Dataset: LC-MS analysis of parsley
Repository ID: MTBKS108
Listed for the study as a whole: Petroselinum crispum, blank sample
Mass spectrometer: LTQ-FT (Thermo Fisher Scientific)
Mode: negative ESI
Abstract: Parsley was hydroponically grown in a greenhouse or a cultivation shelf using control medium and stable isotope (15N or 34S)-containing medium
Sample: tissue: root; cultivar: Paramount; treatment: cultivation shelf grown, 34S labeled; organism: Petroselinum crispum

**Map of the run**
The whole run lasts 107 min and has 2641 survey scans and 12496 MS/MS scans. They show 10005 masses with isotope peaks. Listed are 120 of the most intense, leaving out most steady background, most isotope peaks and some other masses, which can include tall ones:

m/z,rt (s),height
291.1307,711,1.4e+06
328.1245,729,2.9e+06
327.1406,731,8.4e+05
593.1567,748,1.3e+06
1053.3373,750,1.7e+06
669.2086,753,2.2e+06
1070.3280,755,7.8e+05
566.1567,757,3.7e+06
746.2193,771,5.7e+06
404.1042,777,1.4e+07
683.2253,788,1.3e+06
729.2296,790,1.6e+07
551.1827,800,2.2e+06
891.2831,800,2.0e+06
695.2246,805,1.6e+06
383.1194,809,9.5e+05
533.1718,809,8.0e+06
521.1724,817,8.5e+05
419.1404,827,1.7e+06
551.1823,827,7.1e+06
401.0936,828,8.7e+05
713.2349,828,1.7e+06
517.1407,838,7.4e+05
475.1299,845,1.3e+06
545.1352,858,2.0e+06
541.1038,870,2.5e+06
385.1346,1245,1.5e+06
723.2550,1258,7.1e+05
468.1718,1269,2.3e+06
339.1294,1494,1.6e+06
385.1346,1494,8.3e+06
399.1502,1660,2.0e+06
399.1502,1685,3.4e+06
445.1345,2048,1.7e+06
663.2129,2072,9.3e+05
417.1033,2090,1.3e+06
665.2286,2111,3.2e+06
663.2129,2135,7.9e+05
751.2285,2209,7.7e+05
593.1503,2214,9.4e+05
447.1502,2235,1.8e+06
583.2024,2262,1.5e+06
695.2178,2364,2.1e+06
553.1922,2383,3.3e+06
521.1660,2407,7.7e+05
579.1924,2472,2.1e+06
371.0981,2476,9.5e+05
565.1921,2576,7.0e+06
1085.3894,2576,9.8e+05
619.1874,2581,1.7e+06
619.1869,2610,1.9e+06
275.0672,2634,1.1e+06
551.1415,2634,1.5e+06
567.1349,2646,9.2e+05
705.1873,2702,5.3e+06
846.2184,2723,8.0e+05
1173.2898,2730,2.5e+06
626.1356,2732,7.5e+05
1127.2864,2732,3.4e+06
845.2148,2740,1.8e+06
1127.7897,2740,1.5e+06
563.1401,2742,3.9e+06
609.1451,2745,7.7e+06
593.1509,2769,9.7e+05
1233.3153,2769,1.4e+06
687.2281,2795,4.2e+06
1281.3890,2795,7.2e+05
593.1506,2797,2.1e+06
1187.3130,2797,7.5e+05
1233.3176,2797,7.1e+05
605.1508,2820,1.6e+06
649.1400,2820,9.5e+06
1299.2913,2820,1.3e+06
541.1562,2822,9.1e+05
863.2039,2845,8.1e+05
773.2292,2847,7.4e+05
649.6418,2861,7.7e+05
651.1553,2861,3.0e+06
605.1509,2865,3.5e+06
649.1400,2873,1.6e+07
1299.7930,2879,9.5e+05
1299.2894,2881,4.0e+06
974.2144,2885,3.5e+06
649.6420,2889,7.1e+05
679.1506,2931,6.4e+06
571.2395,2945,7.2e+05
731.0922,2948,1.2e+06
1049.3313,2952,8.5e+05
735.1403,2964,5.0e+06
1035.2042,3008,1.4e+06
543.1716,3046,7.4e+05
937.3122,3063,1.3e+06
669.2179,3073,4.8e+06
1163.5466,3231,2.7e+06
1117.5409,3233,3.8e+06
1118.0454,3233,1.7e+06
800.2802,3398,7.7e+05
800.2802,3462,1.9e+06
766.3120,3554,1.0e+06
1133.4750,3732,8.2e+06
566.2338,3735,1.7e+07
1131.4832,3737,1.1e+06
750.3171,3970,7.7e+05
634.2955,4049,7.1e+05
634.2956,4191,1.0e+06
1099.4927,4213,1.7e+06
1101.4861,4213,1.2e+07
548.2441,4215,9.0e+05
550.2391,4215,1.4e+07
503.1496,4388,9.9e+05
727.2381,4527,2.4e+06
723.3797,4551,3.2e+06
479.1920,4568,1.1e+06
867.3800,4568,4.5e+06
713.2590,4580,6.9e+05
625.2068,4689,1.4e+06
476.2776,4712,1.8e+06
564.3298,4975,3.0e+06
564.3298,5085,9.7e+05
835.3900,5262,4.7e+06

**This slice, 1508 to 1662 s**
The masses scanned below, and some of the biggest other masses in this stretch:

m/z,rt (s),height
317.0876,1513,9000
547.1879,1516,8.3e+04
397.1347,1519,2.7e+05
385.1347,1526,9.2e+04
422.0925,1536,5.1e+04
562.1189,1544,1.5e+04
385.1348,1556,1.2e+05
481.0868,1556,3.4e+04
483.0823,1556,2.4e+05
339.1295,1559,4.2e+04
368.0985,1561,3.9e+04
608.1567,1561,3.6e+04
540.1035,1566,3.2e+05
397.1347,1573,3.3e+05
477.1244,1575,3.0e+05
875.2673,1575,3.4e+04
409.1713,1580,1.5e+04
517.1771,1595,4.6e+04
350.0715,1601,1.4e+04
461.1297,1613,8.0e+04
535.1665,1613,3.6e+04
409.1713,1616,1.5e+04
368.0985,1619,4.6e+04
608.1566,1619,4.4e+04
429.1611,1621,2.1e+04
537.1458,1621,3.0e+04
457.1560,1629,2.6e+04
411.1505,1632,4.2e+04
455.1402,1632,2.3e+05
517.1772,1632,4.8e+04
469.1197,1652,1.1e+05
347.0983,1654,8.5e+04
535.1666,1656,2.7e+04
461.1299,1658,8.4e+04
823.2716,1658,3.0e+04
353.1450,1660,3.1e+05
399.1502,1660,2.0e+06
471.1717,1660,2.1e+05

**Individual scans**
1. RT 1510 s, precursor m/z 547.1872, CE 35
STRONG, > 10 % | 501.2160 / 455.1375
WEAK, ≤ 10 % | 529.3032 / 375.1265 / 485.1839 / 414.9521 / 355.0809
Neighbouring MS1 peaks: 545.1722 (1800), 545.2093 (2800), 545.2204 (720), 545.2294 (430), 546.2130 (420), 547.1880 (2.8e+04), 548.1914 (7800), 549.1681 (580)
No annotation.

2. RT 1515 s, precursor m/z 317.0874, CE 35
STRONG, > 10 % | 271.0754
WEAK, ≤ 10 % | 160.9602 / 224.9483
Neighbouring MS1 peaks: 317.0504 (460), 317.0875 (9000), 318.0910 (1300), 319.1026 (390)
Likely Arbutin, OCC1OC(Oc2ccc(O)cc2)C(O)C(O)C1O or a close isomer (C12H16O7, [M+HCOO]-). Some main peaks are unassigned, so the spectrum may be mixed.

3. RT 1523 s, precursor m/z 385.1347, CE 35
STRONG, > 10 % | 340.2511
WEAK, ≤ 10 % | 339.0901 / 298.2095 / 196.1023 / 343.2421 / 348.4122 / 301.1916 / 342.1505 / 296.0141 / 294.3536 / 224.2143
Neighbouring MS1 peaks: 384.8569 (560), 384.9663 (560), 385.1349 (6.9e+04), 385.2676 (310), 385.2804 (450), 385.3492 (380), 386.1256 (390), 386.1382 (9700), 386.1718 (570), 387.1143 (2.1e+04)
Ion formula probably C14H25O12-. Another ion of the same compound would help confirm this. Some main peaks are unassigned, so the spectrum may be mixed.

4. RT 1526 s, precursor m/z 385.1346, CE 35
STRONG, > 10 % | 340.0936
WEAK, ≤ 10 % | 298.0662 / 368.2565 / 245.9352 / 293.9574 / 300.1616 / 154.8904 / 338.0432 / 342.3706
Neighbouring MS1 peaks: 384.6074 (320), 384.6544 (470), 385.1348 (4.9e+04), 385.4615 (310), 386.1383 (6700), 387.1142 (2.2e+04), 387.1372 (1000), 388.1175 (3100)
Ion formula probably C14H25O12-. Another ion of the same compound would help confirm this. Some main peaks are unassigned, so the spectrum may be mixed.

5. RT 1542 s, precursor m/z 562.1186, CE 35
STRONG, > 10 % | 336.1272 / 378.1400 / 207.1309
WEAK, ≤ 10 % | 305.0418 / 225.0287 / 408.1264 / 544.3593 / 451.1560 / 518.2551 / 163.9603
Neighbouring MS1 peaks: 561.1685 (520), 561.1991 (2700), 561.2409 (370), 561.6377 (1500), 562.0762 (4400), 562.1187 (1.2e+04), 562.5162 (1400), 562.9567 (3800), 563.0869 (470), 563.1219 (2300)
Tentative formulas, best first: C17H30N3O14P2- 0.53. Top candidate: [M-H]- of C17H31N3O14P2.

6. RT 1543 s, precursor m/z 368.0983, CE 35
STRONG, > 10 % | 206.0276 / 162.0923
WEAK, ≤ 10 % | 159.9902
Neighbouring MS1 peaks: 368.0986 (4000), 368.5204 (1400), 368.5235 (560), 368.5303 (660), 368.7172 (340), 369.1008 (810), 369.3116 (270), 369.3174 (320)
Ion formula probably C16H18NO9-. A better scan would help confirm this. Some main peaks are unassigned, so the spectrum may be mixed.

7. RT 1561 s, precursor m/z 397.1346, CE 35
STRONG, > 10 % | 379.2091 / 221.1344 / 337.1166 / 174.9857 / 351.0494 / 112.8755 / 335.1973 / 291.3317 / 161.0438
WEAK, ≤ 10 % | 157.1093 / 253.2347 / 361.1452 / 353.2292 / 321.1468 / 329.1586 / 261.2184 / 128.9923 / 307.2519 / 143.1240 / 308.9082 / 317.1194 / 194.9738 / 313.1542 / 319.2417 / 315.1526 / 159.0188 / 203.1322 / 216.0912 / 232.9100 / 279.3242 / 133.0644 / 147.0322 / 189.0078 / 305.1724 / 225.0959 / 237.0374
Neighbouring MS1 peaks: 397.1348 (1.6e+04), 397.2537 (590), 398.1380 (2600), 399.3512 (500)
Ion formula probably C15H25O12-. Some main peaks are unassigned, so the spectrum may be mixed.

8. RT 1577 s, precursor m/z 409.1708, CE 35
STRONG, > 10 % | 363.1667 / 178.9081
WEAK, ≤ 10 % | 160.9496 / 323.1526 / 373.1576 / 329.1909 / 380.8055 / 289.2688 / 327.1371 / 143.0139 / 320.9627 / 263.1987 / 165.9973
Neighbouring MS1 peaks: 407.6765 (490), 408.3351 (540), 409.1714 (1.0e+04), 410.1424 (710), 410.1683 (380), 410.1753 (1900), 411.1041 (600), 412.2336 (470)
Mass differences fit CH2O2 to 363.1667. Ion formula probably C17H29O11-. (p = 0.78)

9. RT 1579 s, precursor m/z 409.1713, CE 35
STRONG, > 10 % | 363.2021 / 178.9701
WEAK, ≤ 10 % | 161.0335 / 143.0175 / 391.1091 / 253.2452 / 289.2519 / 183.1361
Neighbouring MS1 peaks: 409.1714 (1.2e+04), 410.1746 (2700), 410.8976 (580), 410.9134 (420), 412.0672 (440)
Ion formula probably C17H29O11-. A better scan would help confirm this. Some main peaks are unassigned, so the spectrum may be mixed.

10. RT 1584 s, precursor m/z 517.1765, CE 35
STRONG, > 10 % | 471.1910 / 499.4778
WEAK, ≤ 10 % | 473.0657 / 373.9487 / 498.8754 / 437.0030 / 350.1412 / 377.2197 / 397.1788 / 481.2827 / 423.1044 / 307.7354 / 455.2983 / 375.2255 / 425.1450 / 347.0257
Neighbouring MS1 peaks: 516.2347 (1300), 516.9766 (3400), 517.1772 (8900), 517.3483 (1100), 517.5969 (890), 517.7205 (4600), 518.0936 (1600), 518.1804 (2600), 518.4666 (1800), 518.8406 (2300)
Tentative formulas, best first: C27H28F3N2O3S- 0.53. The spectrum may be mixed.

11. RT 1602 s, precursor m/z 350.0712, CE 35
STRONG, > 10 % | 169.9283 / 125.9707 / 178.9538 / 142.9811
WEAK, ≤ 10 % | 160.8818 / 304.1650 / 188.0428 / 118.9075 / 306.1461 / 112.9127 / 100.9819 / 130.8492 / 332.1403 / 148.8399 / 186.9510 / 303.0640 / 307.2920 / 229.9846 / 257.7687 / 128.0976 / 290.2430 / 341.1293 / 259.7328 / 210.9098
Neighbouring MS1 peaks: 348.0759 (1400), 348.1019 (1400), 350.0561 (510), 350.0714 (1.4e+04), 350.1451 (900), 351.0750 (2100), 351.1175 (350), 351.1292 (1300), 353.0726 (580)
Likely inorganic or metal-containing ion. (p = 0.65)

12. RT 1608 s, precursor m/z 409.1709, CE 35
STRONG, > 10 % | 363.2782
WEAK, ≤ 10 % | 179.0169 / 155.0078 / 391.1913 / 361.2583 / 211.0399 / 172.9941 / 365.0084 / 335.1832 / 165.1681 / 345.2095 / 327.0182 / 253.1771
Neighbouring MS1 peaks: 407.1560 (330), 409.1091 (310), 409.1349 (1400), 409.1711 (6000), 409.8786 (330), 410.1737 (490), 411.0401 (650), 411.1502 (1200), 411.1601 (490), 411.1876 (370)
The ion is C17H29O11-. A better scan would help confirm this. Some main peaks are unassigned, so the spectrum may be mixed.

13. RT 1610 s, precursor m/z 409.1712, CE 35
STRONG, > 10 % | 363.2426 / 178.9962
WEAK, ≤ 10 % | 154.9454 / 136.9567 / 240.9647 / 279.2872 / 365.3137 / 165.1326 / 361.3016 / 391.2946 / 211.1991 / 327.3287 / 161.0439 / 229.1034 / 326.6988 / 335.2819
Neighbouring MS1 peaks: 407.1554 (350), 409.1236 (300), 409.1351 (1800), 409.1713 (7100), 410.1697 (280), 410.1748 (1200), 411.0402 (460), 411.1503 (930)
The ion is C17H29O11-. A better scan would help confirm this. Some main peaks are unassigned, so the spectrum may be mixed.

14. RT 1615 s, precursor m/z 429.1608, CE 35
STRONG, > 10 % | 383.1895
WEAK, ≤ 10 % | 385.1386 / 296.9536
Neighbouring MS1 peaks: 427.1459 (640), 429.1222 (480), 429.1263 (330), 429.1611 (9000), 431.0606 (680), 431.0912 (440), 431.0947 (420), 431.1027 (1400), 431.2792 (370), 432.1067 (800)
Ion formula probably C16H29O13-. A better scan would help confirm this. Some main peaks are unassigned, so the spectrum may be mixed.

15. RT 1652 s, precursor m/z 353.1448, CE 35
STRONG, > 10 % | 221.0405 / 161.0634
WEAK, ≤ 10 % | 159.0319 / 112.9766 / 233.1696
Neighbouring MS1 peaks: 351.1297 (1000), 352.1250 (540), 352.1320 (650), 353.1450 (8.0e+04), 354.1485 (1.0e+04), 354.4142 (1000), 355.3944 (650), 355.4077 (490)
Ion formula probably C14H25O10-. A better scan would help confirm this. Some main peaks are unassigned, so the spectrum may be mixed.

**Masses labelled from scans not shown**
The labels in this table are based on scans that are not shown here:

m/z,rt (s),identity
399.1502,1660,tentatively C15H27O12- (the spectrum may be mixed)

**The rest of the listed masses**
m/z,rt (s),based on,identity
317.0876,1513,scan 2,"likely Arbutin or an isomer, C12H16O7 [M+HCOO]- (the spectrum may be mixed)"
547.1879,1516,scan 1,unknown
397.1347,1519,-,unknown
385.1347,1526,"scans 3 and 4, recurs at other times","tentatively C14H25O12- (the spectrum may be mixed) (perhaps background, or a peak's tail)"
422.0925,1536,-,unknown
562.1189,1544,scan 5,unknown
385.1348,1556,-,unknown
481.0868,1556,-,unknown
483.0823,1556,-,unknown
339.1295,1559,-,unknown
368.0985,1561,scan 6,tentatively C16H18NO9- (the spectrum may be mixed)
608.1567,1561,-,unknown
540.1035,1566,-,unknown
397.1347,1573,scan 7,tentatively C15H25O12- (the spectrum may be mixed)
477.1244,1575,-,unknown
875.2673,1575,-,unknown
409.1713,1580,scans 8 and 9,tentatively C17H29O11-
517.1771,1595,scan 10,unknown
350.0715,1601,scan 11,probably an inorganic or metal-containing ion
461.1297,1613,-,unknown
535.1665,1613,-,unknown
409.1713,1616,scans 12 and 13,probably C17H29O11- (the spectrum may be mixed)
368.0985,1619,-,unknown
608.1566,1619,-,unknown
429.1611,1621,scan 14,tentatively C16H29O13- (the spectrum may be mixed)
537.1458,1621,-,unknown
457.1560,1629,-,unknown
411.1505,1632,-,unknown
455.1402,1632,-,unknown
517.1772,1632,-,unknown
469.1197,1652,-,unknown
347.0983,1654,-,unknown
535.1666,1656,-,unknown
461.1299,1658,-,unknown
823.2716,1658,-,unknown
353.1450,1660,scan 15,tentatively C14H25O10- (the spectrum may be mixed)
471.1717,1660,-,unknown